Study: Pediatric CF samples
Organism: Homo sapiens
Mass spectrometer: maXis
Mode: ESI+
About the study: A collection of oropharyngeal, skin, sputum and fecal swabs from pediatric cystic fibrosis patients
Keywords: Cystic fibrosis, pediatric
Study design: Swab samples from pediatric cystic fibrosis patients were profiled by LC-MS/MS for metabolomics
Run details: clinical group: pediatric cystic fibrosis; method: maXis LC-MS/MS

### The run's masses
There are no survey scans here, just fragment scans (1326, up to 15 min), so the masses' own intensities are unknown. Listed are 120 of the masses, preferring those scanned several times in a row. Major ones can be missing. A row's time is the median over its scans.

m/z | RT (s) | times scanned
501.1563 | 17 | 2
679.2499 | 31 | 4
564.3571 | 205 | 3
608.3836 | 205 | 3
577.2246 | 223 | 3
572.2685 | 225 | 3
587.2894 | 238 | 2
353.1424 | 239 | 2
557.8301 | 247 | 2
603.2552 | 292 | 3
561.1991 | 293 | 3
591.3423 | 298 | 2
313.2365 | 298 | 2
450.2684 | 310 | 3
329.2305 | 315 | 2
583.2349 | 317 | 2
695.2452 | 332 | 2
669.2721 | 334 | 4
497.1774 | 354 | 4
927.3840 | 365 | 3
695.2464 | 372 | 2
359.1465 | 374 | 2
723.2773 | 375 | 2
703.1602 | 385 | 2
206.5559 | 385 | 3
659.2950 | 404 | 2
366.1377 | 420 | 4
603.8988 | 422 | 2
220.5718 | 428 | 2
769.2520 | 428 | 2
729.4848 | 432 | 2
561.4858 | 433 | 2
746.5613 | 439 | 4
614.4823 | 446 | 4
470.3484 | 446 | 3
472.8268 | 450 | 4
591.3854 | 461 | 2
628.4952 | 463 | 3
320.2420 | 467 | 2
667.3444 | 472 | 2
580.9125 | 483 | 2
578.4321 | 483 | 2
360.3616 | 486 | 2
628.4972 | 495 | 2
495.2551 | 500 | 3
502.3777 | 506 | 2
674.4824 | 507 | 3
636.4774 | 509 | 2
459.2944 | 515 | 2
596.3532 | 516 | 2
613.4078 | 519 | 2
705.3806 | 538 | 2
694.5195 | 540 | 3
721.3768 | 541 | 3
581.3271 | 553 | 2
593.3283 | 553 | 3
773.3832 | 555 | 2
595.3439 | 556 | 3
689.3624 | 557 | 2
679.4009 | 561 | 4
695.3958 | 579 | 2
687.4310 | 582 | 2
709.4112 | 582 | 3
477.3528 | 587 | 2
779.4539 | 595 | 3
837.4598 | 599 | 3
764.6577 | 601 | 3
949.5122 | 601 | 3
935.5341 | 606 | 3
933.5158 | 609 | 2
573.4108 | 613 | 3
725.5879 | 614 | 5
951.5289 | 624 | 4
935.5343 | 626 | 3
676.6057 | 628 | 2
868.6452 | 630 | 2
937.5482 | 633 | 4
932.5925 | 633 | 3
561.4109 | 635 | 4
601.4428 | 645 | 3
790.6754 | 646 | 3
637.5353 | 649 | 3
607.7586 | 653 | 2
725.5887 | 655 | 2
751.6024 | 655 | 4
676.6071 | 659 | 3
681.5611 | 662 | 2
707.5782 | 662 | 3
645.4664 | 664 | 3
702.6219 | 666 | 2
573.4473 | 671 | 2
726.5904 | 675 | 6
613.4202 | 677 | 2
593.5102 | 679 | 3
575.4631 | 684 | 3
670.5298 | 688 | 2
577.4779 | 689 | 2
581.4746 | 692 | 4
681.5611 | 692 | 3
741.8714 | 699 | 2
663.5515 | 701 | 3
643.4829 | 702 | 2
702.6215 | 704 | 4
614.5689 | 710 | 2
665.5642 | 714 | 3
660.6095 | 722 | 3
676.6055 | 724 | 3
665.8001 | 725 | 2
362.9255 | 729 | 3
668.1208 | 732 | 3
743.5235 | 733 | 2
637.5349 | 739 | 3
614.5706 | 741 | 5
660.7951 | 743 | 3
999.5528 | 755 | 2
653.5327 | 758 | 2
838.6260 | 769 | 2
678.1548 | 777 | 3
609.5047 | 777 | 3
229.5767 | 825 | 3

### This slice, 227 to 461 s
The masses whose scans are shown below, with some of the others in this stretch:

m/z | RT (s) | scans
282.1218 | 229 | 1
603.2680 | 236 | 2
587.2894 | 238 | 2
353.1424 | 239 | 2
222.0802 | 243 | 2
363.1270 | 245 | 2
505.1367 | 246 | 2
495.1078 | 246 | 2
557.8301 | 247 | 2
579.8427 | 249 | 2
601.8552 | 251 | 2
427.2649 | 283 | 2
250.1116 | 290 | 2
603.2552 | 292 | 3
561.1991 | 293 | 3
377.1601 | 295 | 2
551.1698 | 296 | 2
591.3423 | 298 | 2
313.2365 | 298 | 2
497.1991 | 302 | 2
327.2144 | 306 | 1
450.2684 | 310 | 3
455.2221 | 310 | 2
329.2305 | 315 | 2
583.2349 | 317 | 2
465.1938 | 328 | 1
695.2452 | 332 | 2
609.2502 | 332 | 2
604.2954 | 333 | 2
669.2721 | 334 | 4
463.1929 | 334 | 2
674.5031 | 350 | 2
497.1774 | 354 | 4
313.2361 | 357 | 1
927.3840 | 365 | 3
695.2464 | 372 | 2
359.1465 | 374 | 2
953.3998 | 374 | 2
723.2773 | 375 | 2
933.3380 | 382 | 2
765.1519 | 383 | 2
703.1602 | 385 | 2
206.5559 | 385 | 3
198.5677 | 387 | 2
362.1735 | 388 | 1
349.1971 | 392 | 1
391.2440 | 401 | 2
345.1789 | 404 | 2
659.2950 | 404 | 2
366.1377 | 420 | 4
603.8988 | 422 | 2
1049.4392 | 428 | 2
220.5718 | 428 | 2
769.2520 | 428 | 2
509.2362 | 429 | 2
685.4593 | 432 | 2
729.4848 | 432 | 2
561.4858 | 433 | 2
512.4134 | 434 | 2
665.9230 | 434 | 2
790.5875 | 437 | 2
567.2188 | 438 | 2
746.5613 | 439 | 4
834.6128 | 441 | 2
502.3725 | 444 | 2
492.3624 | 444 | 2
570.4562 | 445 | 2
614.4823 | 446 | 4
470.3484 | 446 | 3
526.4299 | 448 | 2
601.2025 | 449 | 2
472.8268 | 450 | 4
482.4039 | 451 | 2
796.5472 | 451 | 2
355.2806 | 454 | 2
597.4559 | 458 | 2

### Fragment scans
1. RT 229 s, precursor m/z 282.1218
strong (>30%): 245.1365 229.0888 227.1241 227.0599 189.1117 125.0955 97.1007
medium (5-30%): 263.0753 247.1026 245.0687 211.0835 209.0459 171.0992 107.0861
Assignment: Fragments with one fitting formula: 107.0861 C8H11+, 97.1007 C7H13+. No confident formula. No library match.

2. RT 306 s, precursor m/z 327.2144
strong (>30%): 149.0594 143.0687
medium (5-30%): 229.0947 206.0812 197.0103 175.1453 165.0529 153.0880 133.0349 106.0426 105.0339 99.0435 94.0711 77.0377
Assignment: Best ion formula, uncertain: C18H31O5+. This spectrum alone may not be enough to confirm it.
Fragment ions:
77.0377 C6H5+
99.0435 C5H7O2+
105.0339 C7H5O+
149.0594 C9H9O2+

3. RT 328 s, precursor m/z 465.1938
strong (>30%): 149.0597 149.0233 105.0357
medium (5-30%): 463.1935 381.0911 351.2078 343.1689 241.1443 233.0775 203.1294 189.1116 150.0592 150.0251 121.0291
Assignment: Composition C23H30NO9+; not identified further. What was isolated is the M+1 isotope of that ion.

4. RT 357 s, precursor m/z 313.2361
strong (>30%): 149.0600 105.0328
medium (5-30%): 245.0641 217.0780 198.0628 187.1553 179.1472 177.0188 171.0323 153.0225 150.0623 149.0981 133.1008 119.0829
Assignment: Ion C18H33O4+, likely [M+H]+ of C18H32O4; structure open.
Fragment ions:
105.0328 C7H5O+
133.1008 C10H13+
149.0600 C9H9O2+

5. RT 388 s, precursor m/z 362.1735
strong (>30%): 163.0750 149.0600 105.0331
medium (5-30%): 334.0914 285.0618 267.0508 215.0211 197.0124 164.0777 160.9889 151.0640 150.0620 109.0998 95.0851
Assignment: Best ion formula, uncertain: C23H24NO3+.
Fragment ions:
95.0851 C7H11+
105.0331 C7H5O+
149.0600 C9H9O2+
163.0750 C10H11O2+

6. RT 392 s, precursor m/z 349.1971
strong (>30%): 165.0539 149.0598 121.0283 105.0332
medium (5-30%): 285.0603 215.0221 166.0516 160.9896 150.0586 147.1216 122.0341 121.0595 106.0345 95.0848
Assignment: Fragments with one fitting formula: 95.0848 C7H11+. No confident formula. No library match.

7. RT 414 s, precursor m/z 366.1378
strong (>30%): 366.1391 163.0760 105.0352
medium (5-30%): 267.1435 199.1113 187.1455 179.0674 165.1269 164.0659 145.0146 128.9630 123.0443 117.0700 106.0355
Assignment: Fragments with one fitting formula: 165.1269 C11H17O+, 123.0443 C7H7O2+, 117.0700 C9H9+. No confident formula. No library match.

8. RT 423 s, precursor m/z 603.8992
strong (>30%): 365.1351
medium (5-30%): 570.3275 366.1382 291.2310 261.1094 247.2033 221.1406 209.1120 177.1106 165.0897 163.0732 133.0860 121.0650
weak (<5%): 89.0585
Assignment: Fragments with one fitting formula: 133.0860 C6H13O3+, 121.0650 C8H9O+. No confident formula. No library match.

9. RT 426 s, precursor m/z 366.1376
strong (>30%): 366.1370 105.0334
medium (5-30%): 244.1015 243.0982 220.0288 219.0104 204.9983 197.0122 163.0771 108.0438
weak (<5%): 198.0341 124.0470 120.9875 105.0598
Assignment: Best ion formula, uncertain: C14H24NO10+. May be an in-source fragment.
Fragment ions:
105.0334 C7H5O+
108.0438 C6H6NO+
204.9983 C6H5O8+
244.1015 C7H18NO8+
366.1370 precursor

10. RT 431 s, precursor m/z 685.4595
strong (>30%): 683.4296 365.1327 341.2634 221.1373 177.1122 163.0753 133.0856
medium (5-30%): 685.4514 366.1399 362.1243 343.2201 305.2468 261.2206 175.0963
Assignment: Fragments with one fitting formula: 133.0856 C6H13O3+. No confident formula. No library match.

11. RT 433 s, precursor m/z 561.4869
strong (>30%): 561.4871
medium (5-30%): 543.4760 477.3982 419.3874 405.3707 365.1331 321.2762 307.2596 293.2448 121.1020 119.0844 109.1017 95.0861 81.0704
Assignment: Best ion formula, uncertain: C36H65O4+.

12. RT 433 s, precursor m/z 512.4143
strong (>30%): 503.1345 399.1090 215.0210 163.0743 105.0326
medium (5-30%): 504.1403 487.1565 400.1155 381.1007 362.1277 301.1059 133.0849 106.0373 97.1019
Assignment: Ion C26H58NO8+, likely [M+NH4]+ of C26H54O8; structure open.

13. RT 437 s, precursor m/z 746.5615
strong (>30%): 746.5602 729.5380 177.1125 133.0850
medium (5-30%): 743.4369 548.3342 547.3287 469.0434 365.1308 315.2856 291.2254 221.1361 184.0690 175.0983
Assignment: Ion C37H80NO13+, likely [M+NH4]+ of C37H76O13; structure open.
Ranked candidates for C37H76O13 [M+NH4]+:
0.29 CCCCCCCCCCCCCOCCOCCOCCOCCOCCOCCOCCOCCOCCOCCOCCOCCO
0.08 CC(C)CCCCCCCCCCOCCOCCOCCOCCOCCOCCOCCOCCOCCOCCOCCOCCO
0.63 none of these
Fragment ions:
133.0850 C6H13O3+
175.0983 C11H13NO+•
177.1125 C8H17O4+
547.3287 C24H51O13+
746.5602 precursor

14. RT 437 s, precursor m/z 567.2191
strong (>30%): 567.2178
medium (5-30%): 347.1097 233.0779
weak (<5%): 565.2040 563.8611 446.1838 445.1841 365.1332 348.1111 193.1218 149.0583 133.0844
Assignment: Ion C29H36NaO10+, likely [M+Na]+ of C29H36O10; structure open.
Fragment ions:
149.0583 C9H9O2+
193.1218 C12H17O2+
233.0779 C11H14NaO4+
365.1332 C20H22NaO5+
567.2178 precursor

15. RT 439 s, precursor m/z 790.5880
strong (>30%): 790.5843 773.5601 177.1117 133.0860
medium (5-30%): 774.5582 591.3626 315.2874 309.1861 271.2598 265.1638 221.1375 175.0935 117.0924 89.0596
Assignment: Best ion formula, uncertain: C39H84NO14+.
Ranked candidates for C39H80O14 [M+NH4]+:
0.22 CCCCCCCCCCCCCOCCOCCOCCOCCOCCOCCOCCOCCOCCOCCOCCOCCOCCO
0.04 CC(C)CCCCCCCCCCOCCOCCOCCOCCOCCOCCOCCOCCOCCOCCOCCOCCOCCO
0.74 none of these
Fragment ions:
89.0596 C4H9O2+
133.0860 C6H13O3+
177.1117 C8H17O4+
221.1375 C10H21O5+
265.1638 C12H25O6+
315.2874 C19H39O3+
773.5601 C39H81O14+ loss of NH3
774.5582 C38H80NO14+ loss of CH4
790.5843 precursor

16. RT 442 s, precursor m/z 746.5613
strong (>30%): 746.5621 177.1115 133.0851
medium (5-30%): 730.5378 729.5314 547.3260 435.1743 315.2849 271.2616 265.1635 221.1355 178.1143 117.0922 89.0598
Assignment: Best ion formula, uncertain: C37H80NO13+.
Ranked candidates for C37H76O13 [M+NH4]+:
0.28 CCCCCCCCCCCCCOCCOCCOCCOCCOCCOCCOCCOCCOCCOCCOCCOCCO
0.04 CC(C)CCCCCCCCCCOCCOCCOCCOCCOCCOCCOCCOCCOCCOCCOCCOCCO
0.03 CCCCCCC(CCCCC)COCCOCCOCCOCCOCCOCCOCCOCCOCCOCCOCCOCCO
0.65 none of these
Fragment ions:
89.0598 C4H9O2+
133.0851 C6H13O3+
177.1115 C8H17O4+
265.1635 C12H25O6+
271.2616 C17H35O2+
729.5314 C37H77O13+ loss of NH3
746.5621 precursor

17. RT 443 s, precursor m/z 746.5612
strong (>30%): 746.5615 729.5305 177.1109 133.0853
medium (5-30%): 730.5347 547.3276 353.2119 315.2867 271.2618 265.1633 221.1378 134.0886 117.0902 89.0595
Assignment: Best ion formula, uncertain: C37H80NO13+.
Ranked candidates for C37H76O13 [M+NH4]+:
0.28 CCCCCCCCCCCCCOCCOCCOCCOCCOCCOCCOCCOCCOCCOCCOCCOCCO
0.04 CC(C)CCCCCCCCCCOCCOCCOCCOCCOCCOCCOCCOCCOCCOCCOCCOCCO
0.03 CCCCCCC(CCCCC)COCCOCCOCCOCCOCCOCCOCCOCCOCCOCCOCCOCCO
0.65 none of these
Fragment ions:
89.0595 C4H9O2+
117.0902 C6H13O2+
133.0853 C6H13O3+
177.1109 C8H17O4+
221.1378 C10H21O5+
265.1633 C12H25O6+
271.2618 C17H35O2+
353.2119 C23H29O3+
729.5305 C37H77O13+ loss of NH3
746.5615 precursor

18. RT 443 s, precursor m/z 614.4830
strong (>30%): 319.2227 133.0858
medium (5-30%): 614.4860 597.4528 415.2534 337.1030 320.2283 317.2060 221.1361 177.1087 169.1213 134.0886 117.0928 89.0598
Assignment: Composition C31H68NO10+; not identified further. This scan alone may not settle the call.

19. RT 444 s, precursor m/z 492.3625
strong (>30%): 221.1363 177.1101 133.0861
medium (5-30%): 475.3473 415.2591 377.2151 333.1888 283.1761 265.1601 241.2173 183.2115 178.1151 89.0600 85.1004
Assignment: Fragments with one fitting formula: 133.0861 C6H13O3+, 89.0600 C4H9O2+, 85.1004 C6H13+. No confident formula. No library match.

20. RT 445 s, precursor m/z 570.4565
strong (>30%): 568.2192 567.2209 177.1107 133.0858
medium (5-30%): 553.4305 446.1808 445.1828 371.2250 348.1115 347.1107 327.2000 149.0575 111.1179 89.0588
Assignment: Best ion formula, uncertain: C29H64NO9+. This scan alone may not settle the call. Much of the strong signal is not assigned to this ion.

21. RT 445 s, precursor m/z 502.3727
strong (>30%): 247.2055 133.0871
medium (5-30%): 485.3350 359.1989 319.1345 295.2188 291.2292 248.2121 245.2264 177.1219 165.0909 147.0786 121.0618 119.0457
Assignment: Composition C27H52NO7+; not identified further.

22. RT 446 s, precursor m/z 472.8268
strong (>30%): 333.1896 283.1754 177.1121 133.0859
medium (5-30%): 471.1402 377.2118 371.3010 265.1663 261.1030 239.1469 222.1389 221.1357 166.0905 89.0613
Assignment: Fragments with one fitting formula: 133.0859 C6H13O3+. No confident formula. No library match.

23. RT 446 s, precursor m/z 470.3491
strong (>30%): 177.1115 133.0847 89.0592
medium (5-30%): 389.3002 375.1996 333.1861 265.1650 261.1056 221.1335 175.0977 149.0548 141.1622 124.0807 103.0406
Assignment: Fragments with one fitting formula: 89.0592 C4H9O2+. No confident formula. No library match.

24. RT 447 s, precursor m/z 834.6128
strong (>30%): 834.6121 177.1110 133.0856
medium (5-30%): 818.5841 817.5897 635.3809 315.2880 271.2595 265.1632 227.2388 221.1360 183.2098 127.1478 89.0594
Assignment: Best ion formula, uncertain: C41H88NO15+.
Ranked candidates for C41H84O15 [M+NH4]+:
0.33 CCCCCCCCCCCCCOCCOCCOCCOCCOCCOCCOCCOCCOCCOCCOCCOCCOCCOCCO
0.08 CC(C)CCCCCCCCCCOCCOCCOCCOCCOCCOCCOCCOCCOCCOCCOCCOCCOCCOCCO
0.59 none of these
Fragment ions:
89.0594 C4H9O2+
127.1478 C9H19+
133.0856 C6H13O3+
177.1110 C8H17O4+
183.2098 C13H27+
265.1632 C12H25O6+
315.2880 C19H39O3+
635.3809 C28H59O15+
817.5897 C41H85O15+ loss of NH3
818.5841 C40H84NO15+ loss of CH4
834.6121 precursor

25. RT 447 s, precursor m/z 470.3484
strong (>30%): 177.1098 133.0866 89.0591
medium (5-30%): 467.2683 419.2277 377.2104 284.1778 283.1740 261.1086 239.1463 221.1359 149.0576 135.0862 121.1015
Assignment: Fragments with one fitting formula: 121.1015 C9H13+, 89.0591 C4H9O2+. No confident formula. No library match.

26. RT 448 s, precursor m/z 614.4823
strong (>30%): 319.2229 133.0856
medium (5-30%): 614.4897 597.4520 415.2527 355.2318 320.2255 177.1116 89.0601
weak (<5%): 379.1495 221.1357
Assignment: Ion C31H68NO10+, likely [M+NH4]+ of C31H64O10; structure open. Much of the strong signal is not assigned to this ion.

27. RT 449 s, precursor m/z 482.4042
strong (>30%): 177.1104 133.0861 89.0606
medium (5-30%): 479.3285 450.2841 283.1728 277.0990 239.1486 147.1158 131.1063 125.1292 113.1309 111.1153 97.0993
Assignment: Composition C25H56NO7+; not identified further. This scan alone may not settle the call.

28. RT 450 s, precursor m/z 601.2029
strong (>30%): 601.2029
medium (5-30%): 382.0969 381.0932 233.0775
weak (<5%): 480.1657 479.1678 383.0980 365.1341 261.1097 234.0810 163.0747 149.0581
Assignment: Best ion formula, uncertain: C32H34NaO10+. This scan alone may not settle the call.
Fragment ions:
163.0747 C10H11O2+
233.0775 C11H14NaO4+
261.1097 C13H18NaO4+
365.1341 C20H22NaO5+
381.0932 C19H18NaO7+
601.2029 precursor

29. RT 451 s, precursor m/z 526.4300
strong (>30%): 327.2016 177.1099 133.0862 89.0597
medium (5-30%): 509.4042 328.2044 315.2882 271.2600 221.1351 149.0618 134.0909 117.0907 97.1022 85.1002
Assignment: Best ion formula, uncertain: C27H60NO8+.
Ranked candidates for C27H56O8 [M+NH4]+:
0.10 CCCCCCCCCCCCCOCCOCCOCCOCCOCCOCCOCCO
0.90 none of these
Fragment ions:
85.1002 C6H13+
117.0907 C6H13O2+
327.2016 C14H31O8+
509.4042 C27H57O8+ loss of NH3

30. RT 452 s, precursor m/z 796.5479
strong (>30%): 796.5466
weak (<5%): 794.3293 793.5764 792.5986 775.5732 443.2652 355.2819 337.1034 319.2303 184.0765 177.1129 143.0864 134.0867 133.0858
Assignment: Best ion formula, uncertain: C44H79NO9P+. This scan alone may not settle the call.

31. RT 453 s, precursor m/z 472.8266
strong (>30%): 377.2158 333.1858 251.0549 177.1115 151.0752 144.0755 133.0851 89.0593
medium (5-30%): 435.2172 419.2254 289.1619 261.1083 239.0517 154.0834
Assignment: Fragments with one fitting formula: 144.0755 C5H10N3O2+, 89.0593 C4H9O2+. No confident formula. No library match.

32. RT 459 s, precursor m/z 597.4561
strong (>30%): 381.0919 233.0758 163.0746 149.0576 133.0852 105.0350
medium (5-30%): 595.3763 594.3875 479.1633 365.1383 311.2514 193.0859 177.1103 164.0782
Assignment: Best ion formula, uncertain: C31H65O10+. This scan alone may not settle the call. Much of the strong signal is not assigned to this ion.

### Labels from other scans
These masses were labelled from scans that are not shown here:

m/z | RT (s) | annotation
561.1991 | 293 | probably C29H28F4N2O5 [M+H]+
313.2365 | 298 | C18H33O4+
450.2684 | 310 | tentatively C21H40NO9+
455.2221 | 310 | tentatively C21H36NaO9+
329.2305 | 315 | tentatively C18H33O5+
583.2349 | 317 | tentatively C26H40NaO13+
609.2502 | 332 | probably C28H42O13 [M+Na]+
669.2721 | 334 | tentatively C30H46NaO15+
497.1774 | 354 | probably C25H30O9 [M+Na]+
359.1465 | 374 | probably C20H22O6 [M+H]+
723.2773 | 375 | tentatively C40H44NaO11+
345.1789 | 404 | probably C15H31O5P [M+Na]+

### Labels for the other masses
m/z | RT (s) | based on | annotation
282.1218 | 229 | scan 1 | unknown
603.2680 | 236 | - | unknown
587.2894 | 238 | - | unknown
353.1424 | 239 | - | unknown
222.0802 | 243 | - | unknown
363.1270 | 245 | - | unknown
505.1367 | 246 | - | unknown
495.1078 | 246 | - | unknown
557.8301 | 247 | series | probably an ethoxylated polymer, in a series 44.026 Da apart in neutral mass
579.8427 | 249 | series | probably an ethoxylated polymer, in a series 44.026 Da apart in neutral mass
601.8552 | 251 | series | probably an ethoxylated polymer, in a series 44.026 Da apart in neutral mass
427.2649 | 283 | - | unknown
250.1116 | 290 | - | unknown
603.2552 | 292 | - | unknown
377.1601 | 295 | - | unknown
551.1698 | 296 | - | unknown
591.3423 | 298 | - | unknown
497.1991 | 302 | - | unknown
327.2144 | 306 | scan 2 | tentatively C18H31O5+
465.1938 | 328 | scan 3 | perhaps an isotope peak of C23H30NO9+
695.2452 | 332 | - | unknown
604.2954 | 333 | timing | probably [M+NH4]+ of the molecule that gives 609.2502 (C28H42O13)
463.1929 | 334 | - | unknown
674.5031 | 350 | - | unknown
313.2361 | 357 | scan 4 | probably C18H32O4 [M+H]+
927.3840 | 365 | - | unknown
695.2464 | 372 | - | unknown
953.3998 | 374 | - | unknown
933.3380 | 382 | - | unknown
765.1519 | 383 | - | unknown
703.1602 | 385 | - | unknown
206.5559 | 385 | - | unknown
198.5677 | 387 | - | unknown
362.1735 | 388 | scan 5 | tentatively C23H24NO3+
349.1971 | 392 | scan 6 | unknown
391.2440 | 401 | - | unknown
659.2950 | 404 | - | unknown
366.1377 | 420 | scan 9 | tentatively C14H24NO10+
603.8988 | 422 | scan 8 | unknown
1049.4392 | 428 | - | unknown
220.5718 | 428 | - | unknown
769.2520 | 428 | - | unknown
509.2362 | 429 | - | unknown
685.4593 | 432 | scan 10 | unknown
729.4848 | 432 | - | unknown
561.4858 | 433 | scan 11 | tentatively C36H65O4+
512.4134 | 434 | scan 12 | probably C26H54O8 [M+NH4]+
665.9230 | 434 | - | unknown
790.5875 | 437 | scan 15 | tentatively C39H84NO14+, in a PEG-type series, so probably a contaminant
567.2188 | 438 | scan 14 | probably C29H36O10 [M+Na]+
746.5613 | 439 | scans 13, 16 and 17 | probably C37H76O13 [M+NH4]+, in a PEG-type series, so probably a contaminant
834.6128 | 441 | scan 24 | tentatively C41H88NO15+, in a PEG-type series, so probably a contaminant
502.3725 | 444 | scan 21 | probably C27H52NO7+
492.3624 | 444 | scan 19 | unknown
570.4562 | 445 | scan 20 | tentatively C29H64NO9+ (the spectrum may be mixed), in a PEG-type series, so probably a contaminant
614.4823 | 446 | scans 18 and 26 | probably C31H64O10 [M+NH4]+ (the spectrum may be mixed), in a PEG-type series, so probably a contaminant
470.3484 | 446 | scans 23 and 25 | unknown
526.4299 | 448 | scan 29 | tentatively C27H60NO8+, in a PEG-type series, so probably a contaminant
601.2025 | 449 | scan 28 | tentatively C32H34NaO10+
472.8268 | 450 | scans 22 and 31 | unknown
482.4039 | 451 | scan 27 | probably C25H56NO7+, in a PEG-type series, so probably a contaminant
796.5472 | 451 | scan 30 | tentatively C44H79NO9P+
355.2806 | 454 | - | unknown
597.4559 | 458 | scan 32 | tentatively C31H65O10+ (the spectrum may be mixed)

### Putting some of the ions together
- At 332 s, 2 masses probably come from one molecule, C28H42O13: 609.2502 [M+Na]+ and 604.2954 [M+NH4]+.